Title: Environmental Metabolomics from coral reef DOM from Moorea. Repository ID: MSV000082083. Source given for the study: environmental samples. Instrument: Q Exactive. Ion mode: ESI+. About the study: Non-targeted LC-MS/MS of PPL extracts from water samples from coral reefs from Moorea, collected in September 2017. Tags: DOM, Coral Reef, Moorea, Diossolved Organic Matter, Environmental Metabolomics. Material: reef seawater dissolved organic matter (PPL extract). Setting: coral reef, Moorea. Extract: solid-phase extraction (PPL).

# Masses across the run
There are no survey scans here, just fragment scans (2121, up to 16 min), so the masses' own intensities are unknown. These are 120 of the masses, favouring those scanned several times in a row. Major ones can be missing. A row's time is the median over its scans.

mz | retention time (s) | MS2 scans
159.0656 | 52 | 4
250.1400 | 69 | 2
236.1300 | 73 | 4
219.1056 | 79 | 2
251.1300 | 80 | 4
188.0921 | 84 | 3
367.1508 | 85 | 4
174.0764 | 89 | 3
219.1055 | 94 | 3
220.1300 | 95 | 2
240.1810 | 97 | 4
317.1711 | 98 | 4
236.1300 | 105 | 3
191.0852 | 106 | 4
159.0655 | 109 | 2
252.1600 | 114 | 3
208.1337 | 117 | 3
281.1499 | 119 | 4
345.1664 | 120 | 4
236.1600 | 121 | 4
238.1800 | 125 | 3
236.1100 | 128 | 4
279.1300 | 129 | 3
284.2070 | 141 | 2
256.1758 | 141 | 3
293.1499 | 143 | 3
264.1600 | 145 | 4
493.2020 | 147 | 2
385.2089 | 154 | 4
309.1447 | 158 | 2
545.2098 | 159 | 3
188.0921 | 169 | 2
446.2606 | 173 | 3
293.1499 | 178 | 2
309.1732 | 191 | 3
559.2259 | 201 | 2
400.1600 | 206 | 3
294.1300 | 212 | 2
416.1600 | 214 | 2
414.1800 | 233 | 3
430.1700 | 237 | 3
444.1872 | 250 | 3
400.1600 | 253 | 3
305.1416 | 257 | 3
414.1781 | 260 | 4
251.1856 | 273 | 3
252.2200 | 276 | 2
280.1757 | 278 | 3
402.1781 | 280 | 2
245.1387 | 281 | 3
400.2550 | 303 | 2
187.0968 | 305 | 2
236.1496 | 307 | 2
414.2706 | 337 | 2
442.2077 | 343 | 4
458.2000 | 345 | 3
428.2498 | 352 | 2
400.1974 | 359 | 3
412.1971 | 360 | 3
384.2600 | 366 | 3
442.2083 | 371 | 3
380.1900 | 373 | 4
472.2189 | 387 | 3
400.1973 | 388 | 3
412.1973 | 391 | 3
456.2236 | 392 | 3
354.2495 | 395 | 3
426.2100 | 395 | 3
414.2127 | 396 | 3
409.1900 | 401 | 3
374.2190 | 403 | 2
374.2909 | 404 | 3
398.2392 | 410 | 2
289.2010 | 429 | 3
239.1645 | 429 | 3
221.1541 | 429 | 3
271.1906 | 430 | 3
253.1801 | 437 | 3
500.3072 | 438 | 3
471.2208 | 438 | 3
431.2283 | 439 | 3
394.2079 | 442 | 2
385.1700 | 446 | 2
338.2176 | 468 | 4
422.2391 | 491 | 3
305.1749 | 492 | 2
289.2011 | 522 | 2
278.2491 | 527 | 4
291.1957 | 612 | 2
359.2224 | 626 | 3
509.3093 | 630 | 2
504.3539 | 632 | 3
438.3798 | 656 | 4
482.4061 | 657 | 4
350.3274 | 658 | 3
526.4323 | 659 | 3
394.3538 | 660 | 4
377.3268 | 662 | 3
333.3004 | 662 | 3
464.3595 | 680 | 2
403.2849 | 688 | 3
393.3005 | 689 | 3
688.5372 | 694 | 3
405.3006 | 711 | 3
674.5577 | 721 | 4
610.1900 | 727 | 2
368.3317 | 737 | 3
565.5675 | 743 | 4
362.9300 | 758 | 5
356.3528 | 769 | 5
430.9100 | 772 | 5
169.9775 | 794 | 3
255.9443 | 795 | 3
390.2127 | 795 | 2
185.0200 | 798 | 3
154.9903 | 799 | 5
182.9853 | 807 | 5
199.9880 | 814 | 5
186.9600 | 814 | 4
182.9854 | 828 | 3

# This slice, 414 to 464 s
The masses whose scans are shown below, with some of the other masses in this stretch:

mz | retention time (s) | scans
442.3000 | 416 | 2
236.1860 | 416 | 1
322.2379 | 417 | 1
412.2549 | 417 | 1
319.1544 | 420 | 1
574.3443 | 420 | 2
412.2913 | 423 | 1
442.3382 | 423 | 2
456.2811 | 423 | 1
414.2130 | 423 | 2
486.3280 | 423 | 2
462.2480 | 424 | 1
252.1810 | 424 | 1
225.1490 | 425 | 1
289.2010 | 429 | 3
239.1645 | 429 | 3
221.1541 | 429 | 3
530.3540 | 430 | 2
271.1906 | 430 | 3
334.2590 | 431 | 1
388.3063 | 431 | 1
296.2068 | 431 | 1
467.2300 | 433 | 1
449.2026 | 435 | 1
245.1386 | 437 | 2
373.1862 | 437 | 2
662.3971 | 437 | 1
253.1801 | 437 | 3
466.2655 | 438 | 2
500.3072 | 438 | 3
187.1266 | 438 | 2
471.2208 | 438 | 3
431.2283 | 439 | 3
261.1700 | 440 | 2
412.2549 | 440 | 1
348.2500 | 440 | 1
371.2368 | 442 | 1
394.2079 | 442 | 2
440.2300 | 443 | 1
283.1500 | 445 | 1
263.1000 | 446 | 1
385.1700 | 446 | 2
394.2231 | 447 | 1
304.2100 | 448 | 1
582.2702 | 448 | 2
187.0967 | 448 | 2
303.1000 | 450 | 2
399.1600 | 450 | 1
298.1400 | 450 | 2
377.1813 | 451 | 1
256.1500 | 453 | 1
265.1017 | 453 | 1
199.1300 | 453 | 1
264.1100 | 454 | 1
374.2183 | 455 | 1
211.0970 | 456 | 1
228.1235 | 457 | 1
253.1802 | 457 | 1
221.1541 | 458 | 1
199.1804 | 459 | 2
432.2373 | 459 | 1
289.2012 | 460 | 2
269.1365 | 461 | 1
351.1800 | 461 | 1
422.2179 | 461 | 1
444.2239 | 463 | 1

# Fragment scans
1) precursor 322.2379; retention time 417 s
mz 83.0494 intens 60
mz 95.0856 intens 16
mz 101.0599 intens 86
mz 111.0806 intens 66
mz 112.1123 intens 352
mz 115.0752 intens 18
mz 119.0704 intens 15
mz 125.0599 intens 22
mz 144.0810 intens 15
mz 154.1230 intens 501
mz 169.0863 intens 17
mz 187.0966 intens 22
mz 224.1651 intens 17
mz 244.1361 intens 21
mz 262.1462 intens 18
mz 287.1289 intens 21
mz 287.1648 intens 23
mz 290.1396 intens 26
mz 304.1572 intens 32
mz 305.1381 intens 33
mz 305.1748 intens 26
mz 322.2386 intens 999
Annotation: Composition C19H32NO3+; not identified further.
Fragment ions:
  83.0494 C5H7O+
  101.0599 C5H9O2+
  111.0806 C7H11O+
  112.1123 C7H14N+
  125.0599 C7H9O2+
  154.1230 C9H16NO+
  322.2386 precursor

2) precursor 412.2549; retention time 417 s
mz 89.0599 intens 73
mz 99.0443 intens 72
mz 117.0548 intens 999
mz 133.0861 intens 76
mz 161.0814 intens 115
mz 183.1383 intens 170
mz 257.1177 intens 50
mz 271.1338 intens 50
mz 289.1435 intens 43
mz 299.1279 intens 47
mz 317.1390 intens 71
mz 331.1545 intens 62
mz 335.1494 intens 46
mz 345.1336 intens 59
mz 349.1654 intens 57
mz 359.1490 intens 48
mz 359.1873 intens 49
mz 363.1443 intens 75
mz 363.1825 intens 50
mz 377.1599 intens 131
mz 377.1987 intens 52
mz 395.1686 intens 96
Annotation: Ion C18H38NO9+, likely [M+NH4]+ of C18H34O9; structure open.
Fragment ions:
  89.0599 C4H9O2+
  99.0443 C5H7O2+
  117.0548 C5H9O3+
  133.0861 C6H13O3+
  161.0814 C7H13O4+
  183.1383 C11H19O2+

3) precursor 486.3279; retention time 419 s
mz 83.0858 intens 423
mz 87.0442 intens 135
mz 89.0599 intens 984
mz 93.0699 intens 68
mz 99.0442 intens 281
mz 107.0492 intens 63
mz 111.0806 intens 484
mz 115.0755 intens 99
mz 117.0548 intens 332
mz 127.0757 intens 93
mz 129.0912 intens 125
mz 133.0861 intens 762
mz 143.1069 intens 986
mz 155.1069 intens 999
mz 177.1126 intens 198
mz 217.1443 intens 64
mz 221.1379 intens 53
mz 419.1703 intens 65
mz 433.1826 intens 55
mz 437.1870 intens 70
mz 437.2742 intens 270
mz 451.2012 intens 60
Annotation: Ion C22H48NO10+, likely [M+NH4]+ of C22H44O10; structure open.
Fragment ions:
  83.0858 C6H11+
  87.0442 C4H7O2+
  89.0599 C4H9O2+
  93.0699 C7H9+
  99.0442 C5H7O2+
  107.0492 C7H7O+
  111.0806 C7H11O+
  115.0755 C6H11O2+
  117.0548 C5H9O3+
  127.0757 C7H11O2+
  129.0912 C7H13O2+
  133.0861 C6H13O3+
  143.1069 C8H15O2+
  155.1069 C9H15O2+
  177.1126 C8H17O4+
  217.1443 C11H21O4+
  221.1379 C10H21O5+
  437.2742 C21H41O9+

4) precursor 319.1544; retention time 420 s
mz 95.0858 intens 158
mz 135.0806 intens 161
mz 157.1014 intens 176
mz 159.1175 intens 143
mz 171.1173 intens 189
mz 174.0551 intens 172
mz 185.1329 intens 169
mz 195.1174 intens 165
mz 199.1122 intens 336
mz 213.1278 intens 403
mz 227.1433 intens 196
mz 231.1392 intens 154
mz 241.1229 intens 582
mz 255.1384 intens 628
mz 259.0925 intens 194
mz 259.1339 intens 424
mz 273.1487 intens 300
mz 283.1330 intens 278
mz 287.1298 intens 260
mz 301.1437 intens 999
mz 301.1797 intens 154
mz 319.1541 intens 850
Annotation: Composition C18H23O5+; not identified further.
Fragment ions:
  95.0858 C7H11+
  135.0806 C9H11O+
  157.1014 C12H13+
  159.1175 C12H15+
  171.1173 C13H15+
  185.1329 C14H17+
  195.1174 C15H15+
  199.1122 C14H15O+
  213.1278 C15H17O+
  227.1433 C16H19O+ loss of C2H4O4
  231.1392 C15H19O2+ loss of C3H4O3
  241.1229 C16H17O2+ loss of C2H6O3
  255.1384 C17H19O2+ loss of CH2O2 + H2O
  259.1339 C16H19O3+ loss of C2H4O2
  273.1487 C17H21O3+ loss of CH2O2
  283.1330 C18H19O3+ loss of 2 H2O
  301.1437 C18H21O4+ loss of H2O
  319.1541 precursor

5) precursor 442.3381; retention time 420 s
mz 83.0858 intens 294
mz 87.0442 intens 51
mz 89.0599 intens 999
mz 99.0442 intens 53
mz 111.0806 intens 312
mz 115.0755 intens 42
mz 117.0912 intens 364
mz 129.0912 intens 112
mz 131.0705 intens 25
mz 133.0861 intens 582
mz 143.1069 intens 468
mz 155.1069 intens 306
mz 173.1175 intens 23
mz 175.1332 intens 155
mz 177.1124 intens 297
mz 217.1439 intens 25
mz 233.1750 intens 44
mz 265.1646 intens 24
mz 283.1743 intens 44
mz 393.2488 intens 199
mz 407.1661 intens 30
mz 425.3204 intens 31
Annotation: Ion C21H48NO8+, likely [M+NH4]+ of C21H44O8; structure open.
Fragment ions:
  83.0858 C6H11+
  87.0442 C4H7O2+
  89.0599 C4H9O2+
  99.0442 C5H7O2+
  111.0806 C7H11O+
  115.0755 C6H11O2+
  117.0912 C6H13O2+
  129.0912 C7H13O2+
  133.0861 C6H13O3+
  143.1069 C8H15O2+
  155.1069 C9H15O2+
  175.1332 C9H19O3+
  177.1124 C8H17O4+
  233.1750 C12H25O4+

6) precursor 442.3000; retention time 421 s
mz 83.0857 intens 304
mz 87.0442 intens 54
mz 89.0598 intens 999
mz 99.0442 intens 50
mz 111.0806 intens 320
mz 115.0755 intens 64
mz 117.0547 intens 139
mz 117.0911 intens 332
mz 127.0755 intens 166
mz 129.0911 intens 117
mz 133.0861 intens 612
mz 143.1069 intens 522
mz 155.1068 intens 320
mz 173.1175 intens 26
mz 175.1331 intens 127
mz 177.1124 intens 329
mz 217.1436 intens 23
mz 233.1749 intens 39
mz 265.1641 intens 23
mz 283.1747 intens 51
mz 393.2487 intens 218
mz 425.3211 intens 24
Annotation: Ion C20H44NO9+, likely [M+NH4]+ of C20H40O9; structure open.
Fragment ions:
  83.0857 C6H11+
  87.0442 C4H7O2+
  89.0598 C4H9O2+
  99.0442 C5H7O2+
  111.0806 C7H11O+
  115.0755 C6H11O2+
  117.0547 C5H9O3+
  117.0911 C6H13O2+
  127.0755 C7H11O2+
  129.0911 C7H13O2+
  133.0861 C6H13O3+
  143.1069 C8H15O2+
  155.1068 C9H15O2+
  175.1331 C9H19O3+
  177.1124 C8H17O4+
  283.1747 C12H27O7+
  393.2487 C19H37O8+

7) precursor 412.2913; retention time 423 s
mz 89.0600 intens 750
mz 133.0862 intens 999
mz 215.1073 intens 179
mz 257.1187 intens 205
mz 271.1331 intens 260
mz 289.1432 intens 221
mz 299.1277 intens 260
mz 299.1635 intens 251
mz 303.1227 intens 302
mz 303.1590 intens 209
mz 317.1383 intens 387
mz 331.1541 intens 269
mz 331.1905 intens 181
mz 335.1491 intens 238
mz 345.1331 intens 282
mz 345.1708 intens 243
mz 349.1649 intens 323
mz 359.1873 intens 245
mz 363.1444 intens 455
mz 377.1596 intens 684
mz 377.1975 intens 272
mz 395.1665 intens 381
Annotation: Composition C19H42NO8+; not identified further. This scan alone may not settle the call. Some main peaks are unassigned, so the spectrum may be mixed.

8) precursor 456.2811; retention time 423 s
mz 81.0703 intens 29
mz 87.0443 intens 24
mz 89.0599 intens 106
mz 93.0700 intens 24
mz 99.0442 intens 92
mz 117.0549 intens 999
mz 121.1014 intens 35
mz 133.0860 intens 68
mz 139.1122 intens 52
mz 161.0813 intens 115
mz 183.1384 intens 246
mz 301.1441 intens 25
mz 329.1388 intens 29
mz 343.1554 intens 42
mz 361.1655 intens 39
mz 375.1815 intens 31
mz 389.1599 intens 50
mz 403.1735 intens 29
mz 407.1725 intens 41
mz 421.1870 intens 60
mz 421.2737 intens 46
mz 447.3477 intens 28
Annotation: Ion C20H42NO10+, likely [M+NH4]+ of C20H38O10; structure open.
Fragment ions:
  89.0599 C4H9O2+
  99.0442 C5H7O2+
  117.0549 C5H9O3+
  133.0860 C6H13O3+
  139.1122 C9H15O+
  161.0813 C7H13O4+
  183.1384 C11H19O2+

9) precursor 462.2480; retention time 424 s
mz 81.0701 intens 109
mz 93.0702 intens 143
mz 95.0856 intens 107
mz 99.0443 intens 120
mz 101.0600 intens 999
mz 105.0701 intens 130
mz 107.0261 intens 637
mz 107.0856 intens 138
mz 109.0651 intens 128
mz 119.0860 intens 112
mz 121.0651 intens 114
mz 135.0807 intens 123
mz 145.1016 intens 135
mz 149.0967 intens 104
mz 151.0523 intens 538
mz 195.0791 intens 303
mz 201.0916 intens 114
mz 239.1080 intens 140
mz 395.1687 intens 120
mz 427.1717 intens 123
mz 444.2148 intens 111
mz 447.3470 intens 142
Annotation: Tentative composition C25H36NO7+. This scan alone may not settle the call.
Fragment ions:
  81.0701 C6H9+
  93.0702 C7H9+
  95.0856 C7H11+
  99.0443 C5H7O2+
  101.0600 C5H9O2+
  105.0701 C8H9+
  107.0856 C8H11+
  109.0651 C7H9O+
  119.0860 C9H11+
  121.0651 C8H9O+
  135.0807 C9H11O+
  145.1016 C11H13+
  149.0967 C10H13O+
  201.0916 C13H13O2+
  239.1080 C16H15O2+
  444.2148 C25H32O7+•

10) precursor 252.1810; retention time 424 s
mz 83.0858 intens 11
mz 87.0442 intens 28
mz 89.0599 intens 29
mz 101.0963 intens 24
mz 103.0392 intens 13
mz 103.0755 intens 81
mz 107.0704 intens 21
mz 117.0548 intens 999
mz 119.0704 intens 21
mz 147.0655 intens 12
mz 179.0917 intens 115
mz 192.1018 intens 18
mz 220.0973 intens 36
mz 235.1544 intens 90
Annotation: Composition C11H26NO5+; not identified further. Class: Carboxylic acids and derivatives.
Fragment ions:
  103.0755 C5H11O2+
  117.0548 C5H9O3+
  179.0917 C7H15O5+ loss of C4H11N
  235.1544 C11H23O5+ loss of NH3

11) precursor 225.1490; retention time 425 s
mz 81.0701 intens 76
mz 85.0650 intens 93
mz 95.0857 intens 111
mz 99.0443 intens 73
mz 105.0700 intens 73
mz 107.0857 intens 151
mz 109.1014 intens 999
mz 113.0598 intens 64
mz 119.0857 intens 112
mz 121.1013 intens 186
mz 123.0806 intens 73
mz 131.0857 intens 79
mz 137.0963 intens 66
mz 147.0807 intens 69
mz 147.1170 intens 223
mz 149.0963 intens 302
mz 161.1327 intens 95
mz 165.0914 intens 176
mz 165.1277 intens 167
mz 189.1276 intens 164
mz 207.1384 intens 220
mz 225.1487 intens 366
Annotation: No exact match. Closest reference: 7-methylidene-10-oxo-4-propan-2-ylundec-5-enoic acid, C=C(C=CC(CCC(=O)O)C(C)C)CCC(C)=O ([M+H]+ 253.1798), shifted by -28.0313 (-C2H4). Ion C13H21O3+, neutral C13H20O3. The link is tentative.
Fragment ions:
  81.0701 C6H9+
  85.0650 C5H9O+
  95.0857 C7H11+
  99.0443 C5H7O2+
  105.0700 C8H9+
  107.0857 C8H11+
  109.1014 C8H13+
  113.0598 C6H9O2+
  119.0857 C9H11+
  121.1013 C9H13+
  123.0806 C8H11O+
  131.0857 C10H11+
  137.0963 C9H13O+ loss of C4H8O2
  147.0807 C10H11O+
  147.1170 C11H15+ loss of C2H6O3
  149.0963 C10H13O+ loss of C3H8O2
  161.1327 C12H17+ loss of CH2O2 + H2O
  165.0914 C10H13O2+ loss of C3H8O
  165.1277 C11H17O+ loss of C2H4O2
  189.1276 C13H17O+ loss of 2 H2O
  207.1384 C13H19O2+ loss of H2O
  225.1487 precursor

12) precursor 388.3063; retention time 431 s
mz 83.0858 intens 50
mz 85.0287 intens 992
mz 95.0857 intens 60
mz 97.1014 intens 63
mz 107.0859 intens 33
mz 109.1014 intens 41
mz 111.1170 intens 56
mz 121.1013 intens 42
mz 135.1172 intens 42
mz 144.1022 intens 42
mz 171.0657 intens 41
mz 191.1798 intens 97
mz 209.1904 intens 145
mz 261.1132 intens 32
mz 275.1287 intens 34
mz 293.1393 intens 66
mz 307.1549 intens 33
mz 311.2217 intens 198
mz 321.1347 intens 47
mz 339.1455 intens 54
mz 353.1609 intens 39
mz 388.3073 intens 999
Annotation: CAR 14:0;O, C21H41NO5, [M+H]+; acylcarnitine by its class-specific fragments.
Fragment ions:
  83.0858 C6H11+
  85.0287 C4H5O2+
  95.0857 C7H11+
  97.1014 C7H13+
  109.1014 C8H13+
  111.1170 C8H15+
  121.1013 C9H13+
  135.1172 C10H15+
  144.1022 C7H14NO2+
  171.0657 C8H11O4+
  191.1798 C14H23+
  209.1904 C14H25O+
  311.2217 C18H31O4+
  388.3073 precursor

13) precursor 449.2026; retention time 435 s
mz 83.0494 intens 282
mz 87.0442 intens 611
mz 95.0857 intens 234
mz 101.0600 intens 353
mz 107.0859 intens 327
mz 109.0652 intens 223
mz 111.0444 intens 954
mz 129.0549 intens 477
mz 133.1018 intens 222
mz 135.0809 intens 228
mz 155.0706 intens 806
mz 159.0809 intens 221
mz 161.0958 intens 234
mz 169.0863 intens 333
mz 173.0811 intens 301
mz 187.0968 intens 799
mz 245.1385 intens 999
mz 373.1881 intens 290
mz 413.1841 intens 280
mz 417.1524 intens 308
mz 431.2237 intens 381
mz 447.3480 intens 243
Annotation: Ion C20H33O11+, likely [M+H]+ of C20H32O11; structure open.
Candidates for C20H32O11 [M+H]+, with the chance of each:
  CC(O)CC(=O)OC(C)CC(=O)OC(C)CC(=O)OC(C)CC(=O)OC(C)CC(=O)O, p=0.27
  something else, p=0.73
Fragment ions:
  83.0494 C5H7O+
  87.0442 C4H7O2+
  95.0857 C7H11+
  101.0600 C5H9O2+
  107.0859 C8H11+
  109.0652 C7H9O+
  111.0444 C6H7O2+
  129.0549 C6H9O3+
  133.1018 C10H13+
  135.0809 C9H11O+
  155.0706 C8H11O3+
  159.0809 C11H11O+
  161.0958 C11H13O+
  169.0863 C9H13O3+
  173.0811 C8H13O4+
  187.0968 C9H15O4+
  245.1385 C12H21O5+

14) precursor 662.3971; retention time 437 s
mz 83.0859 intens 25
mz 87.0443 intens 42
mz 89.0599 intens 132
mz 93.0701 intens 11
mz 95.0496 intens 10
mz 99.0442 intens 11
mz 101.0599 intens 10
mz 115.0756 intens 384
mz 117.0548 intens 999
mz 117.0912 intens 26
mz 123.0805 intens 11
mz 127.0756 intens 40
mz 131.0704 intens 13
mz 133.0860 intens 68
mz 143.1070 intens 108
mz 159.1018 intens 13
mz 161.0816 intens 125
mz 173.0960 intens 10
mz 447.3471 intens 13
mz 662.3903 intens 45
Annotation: Ion C29H60NO15+, likely [M+NH4]+ of C29H56O15; structure open.
Candidates for C29H56O15 [M+NH4]+, with the chance of each:
  C=COCCOCCOCCOCCOCCOCCOCCOCCOCCOCCOCCOCCOCC(=O)OC, p=0.37
  C=COCCOCCOCCOCCOCCOCCOCCOCCOCCOCCOCCOCCOCCC(=O)O, p=0.12
  something else, p=0.51
Fragment ions:
  87.0443 C4H7O2+
  89.0599 C4H9O2+
  115.0756 C6H11O2+
  117.0548 C5H9O3+
  133.0860 C6H13O3+
  143.1070 C8H15O2+
  161.0816 C7H13O4+
  662.3903 precursor

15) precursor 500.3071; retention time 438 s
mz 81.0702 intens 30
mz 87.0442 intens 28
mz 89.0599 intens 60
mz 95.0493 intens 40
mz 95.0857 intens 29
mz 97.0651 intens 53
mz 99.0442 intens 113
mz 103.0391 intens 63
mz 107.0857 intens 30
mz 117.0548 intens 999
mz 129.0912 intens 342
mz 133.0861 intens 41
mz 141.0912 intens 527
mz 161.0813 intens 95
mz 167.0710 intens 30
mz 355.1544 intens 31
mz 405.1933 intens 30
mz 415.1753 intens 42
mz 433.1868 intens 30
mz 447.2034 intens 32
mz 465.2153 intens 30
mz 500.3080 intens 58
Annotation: Ion C22H46NO11+, likely [M+NH4]+ of C22H42O11; structure open. Class: Carboxylic acids and derivatives.
Fragment ions:
  89.0599 C4H9O2+
  95.0493 C6H7O+
  97.0651 C6H9O+
  99.0442 C5H7O2+
  103.0391 C4H7O3+
  117.0548 C5H9O3+
  129.0912 C7H13O2+
  133.0861 C6H13O3+
  141.0912 C8H13O2+
  161.0813 C7H13O4+
  500.3080 precursor

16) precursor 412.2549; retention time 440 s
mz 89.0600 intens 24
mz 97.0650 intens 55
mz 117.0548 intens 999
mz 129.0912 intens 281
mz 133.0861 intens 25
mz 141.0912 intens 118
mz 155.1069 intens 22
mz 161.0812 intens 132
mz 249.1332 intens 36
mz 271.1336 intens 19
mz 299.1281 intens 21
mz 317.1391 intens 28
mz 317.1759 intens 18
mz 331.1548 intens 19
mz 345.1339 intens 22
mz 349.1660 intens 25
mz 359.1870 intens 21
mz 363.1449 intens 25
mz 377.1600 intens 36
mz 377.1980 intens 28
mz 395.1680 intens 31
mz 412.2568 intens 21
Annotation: Ion C18H38NO9+, likely [M+NH4]+ of C18H34O9; structure open.
Fragment ions:
  97.0650 C6H9O+
  117.0548 C5H9O3+
  129.0912 C7H13O2+
  141.0912 C8H13O2+
  161.0812 C7H13O4+
  412.2568 precursor

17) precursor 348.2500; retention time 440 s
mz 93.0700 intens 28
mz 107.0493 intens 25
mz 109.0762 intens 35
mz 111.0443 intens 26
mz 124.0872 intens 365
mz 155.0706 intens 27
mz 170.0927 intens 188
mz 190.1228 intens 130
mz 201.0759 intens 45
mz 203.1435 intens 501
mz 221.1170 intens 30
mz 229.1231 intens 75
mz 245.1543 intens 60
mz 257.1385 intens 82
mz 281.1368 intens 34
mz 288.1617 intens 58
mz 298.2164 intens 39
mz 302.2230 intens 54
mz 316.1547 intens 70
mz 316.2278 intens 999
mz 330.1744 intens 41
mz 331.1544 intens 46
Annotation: By mass alone: 124.0872 C6H10N3+.

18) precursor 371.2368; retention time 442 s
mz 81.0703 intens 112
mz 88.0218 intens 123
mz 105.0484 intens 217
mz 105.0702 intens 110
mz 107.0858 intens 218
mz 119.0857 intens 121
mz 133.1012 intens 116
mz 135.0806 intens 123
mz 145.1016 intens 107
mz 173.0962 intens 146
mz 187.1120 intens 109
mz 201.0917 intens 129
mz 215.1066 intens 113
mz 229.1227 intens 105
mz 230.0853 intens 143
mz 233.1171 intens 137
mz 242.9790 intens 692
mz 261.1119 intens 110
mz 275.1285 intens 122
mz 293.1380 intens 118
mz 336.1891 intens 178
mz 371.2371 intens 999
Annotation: Ion C19H35N2O3S+, likely [M+H]+ of C19H34N2O3S; structure open. This scan alone may not settle the call.
Fragment ions:
  81.0703 C6H9+
  88.0218 C3H6NS+
  105.0484 C3H9N2S+
  105.0702 C8H9+
  107.0858 C8H11+
  119.0857 C9H11+
  133.1012 C10H13+
  135.0806 C9H11O+
  145.1016 C11H13+
  173.0962 C12H13O+
  187.1120 C13H15O+
  201.0917 C13H13O2+
  230.0853 C10H16NO3S+
  371.2371 precursor

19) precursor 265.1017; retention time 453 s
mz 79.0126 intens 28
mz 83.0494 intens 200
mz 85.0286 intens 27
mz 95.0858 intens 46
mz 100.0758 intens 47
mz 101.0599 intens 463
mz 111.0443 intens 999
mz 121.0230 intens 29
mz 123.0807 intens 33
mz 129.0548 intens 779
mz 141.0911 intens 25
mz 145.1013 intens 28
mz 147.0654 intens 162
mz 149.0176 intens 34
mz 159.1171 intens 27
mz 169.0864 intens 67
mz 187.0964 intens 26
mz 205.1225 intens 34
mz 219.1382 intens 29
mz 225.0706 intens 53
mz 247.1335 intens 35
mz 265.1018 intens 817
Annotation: By mass alone: 147.0654 C6H11O4+, 129.0548 C6H9O3+, 111.0443 C6H7O2+, 101.0599 C5H9O2+, 83.0494 C5H7O+.

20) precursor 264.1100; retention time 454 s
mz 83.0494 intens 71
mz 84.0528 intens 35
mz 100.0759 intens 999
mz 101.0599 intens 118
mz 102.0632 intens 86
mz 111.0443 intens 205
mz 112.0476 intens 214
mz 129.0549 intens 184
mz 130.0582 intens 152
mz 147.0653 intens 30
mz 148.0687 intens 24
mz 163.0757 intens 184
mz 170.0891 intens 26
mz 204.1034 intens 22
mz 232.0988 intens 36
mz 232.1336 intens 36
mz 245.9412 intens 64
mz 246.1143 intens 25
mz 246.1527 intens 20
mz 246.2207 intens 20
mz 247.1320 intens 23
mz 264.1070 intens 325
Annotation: By mass alone: 129.0549 C6H9O3+, 111.0443 C6H7O2+, 101.0599 C5H9O2+, 100.0759 C5H10NO+, 83.0494 C5H7O+.

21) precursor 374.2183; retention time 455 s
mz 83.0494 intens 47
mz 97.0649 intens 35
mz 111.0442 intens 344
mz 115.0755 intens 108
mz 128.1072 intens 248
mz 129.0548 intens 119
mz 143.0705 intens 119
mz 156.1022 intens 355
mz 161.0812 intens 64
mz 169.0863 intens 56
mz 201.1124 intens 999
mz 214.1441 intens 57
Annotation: Tentative composition C18H32NO7+.
Fragment ions:
  83.0494 C5H7O+
  111.0442 C6H7O2+
  115.0755 C6H11O2+
  128.1072 C7H14NO+
  129.0548 C6H9O3+
  143.0705 C7H11O3+
  156.1022 C8H14NO2+
  161.0812 C7H13O4+
  169.0863 C9H13O3+
  201.1124 C10H17O4+
  214.1441 C11H20NO3+

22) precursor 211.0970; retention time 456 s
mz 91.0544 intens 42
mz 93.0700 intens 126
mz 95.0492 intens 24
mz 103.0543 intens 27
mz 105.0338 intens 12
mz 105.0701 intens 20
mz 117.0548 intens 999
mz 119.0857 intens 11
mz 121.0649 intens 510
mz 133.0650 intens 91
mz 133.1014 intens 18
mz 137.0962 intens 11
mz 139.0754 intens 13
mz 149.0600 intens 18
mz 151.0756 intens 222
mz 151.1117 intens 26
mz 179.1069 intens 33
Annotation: Composition C11H15O4+; not identified further. Class: Phenol ethers.
Fragment ions:
  91.0544 C7H7+
  93.0700 C7H9+
  117.0548 C5H9O3+ loss of C6H6O
  121.0649 C8H9O+ loss of C3H6O3
  133.0650 C9H9O+ loss of C2H6O3
  151.0756 C9H11O2+ loss of C2H4O2

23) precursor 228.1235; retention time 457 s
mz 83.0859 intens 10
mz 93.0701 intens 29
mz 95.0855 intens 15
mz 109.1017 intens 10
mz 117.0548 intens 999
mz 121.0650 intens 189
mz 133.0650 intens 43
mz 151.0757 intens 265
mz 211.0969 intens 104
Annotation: Composition C11H18NO4+; not identified further. Class: Phenol ethers.
Fragment ions:
  117.0548 C5H9O3+
  121.0650 C8H9O+
  133.0650 C9H9O+
  151.0757 C9H11O2+ loss of C2H7NO2
  211.0969 C11H15O4+ loss of NH3

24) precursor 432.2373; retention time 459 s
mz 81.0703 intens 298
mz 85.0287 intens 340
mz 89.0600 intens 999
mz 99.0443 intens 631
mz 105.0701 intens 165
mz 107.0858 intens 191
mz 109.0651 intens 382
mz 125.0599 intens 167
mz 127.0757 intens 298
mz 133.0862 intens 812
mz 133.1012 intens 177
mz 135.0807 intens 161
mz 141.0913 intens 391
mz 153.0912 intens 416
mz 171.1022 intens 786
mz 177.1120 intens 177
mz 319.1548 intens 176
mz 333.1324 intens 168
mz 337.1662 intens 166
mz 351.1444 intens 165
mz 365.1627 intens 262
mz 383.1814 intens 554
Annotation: By mass alone: 171.1022 C9H15O3+, 141.0913 C8H13O2+, 135.0807 C9H11O+, 133.1012 C10H13+, 133.0862 C6H13O3+, 127.0757 C7H11O2+, 125.0599 C7H9O2+, 109.0651 C7H9O+, 107.0858 C8H11+, 105.0701 C8H9+, 99.0443 C5H7O2+, 89.0600 C4H9O2+, 85.0287 C4H5O2+, 81.0703 C6H9+. Formula candidates: C24H34NO6+, score 0.24.

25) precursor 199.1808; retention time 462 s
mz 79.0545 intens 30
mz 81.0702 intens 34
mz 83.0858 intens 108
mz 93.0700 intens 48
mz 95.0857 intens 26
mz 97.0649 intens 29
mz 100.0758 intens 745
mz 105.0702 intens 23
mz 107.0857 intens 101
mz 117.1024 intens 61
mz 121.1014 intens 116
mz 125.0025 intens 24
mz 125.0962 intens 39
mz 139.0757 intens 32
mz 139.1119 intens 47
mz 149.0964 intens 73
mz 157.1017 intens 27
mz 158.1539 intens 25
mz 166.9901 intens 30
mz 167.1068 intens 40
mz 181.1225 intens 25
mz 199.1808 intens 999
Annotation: Ion C11H23N2O+, likely [M+H]+ of C11H22N2O; structure open.
Fragment ions:
  79.0545 C6H7+
  81.0702 C6H9+
  83.0858 C6H11+
  93.0700 C7H9+
  100.0758 C5H10NO+ loss of C6H13N
  107.0857 C8H11+
  117.1024 C5H13N2O+ loss of C6H10
  121.1014 C9H13+
  125.0962 C8H13O+ loss of C3H10N2
  139.1119 C9H15O+ loss of C2H8N2
  199.1808 precursor

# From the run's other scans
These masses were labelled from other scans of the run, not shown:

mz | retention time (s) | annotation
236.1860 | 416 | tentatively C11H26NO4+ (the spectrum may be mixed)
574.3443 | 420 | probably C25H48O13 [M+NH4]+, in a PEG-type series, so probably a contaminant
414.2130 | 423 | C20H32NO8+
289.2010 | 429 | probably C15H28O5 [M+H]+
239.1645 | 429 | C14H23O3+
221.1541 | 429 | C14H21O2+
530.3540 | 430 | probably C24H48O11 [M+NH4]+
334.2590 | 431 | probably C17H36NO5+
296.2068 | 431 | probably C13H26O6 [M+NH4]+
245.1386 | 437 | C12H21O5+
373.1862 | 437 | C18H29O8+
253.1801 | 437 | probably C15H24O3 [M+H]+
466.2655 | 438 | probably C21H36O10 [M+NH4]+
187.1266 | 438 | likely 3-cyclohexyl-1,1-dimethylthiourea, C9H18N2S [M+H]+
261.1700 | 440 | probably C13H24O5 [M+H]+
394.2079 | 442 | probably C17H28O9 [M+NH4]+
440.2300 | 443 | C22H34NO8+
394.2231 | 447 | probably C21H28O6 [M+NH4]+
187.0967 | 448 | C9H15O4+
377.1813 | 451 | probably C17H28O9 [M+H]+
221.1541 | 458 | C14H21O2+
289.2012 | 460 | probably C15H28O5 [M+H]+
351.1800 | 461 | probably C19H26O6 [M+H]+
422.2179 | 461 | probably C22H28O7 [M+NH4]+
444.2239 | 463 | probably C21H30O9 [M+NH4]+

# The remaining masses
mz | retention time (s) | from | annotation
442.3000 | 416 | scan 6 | probably C20H40O9 [M+NH4]+
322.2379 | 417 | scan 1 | C19H32NO3+
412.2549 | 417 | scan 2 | probably C18H34O9 [M+NH4]+
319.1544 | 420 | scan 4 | C18H23O5+
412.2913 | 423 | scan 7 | probably C19H42NO8+ (the spectrum may be mixed)
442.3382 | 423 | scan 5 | probably C21H44O8 [M+NH4]+
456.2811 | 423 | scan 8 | probably C20H38O10 [M+NH4]+
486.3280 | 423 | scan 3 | probably C22H44O10 [M+NH4]+
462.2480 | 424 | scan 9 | tentatively C25H36NO7+
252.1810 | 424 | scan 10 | C11H26NO5+
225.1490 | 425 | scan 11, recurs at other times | probably C13H20O3 [M+H]+ (perhaps background, or a peak's tail)
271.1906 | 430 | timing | probably [M+H-H2O]+ of the molecule that gives 289.2010 (C15H28O5)
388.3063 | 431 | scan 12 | CAR 14:0;O, C21H41NO5 [M+H]+
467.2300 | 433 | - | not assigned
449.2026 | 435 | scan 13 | probably C20H32O11 [M+H]+
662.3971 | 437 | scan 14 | probably C29H56O15 [M+NH4]+
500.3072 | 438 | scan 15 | probably C22H42O11 [M+NH4]+
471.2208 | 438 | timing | probably [M+Na]+ of the molecule that gives 466.2655 (C21H36O10)
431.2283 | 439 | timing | probably [M+H-H2O]+ of the molecule that gives 466.2655 (C21H36O10)
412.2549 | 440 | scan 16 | probably C18H34O9 [M+NH4]+
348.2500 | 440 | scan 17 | not assigned
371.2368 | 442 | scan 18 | probably C19H34N2O3S [M+H]+
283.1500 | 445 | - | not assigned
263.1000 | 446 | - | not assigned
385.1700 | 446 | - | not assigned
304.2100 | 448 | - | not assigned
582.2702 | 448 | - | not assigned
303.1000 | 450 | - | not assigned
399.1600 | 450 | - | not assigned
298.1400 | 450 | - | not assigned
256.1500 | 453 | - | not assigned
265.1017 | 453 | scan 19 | not assigned
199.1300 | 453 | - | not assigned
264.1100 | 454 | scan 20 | not assigned
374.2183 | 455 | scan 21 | tentatively C18H32NO7+
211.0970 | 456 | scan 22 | C11H15O4+
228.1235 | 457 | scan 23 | C11H18NO4+
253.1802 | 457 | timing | probably [M+H-2H2O]+ of the molecule that gives 289.2012 (C15H28O5)
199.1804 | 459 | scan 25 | probably C11H22N2O [M+H]+
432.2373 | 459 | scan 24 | not assigned
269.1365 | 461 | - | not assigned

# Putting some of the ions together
- At 429 s, 2 masses probably come from one molecule, C15H28O5: 289.2010 [M+H]+ and 271.1906 [M+H-H2O]+.
- At 438 s, 3 masses probably come from one molecule, C21H36O10: 466.2655 [M+NH4]+, 471.2208 [M+Na]+ and 431.2283 [M+H-H2O]+.
- At 460 s, 2 masses probably come from one molecule, C15H28O5: 289.2012 [M+H]+ and 253.1802 [M+H-2H2O]+.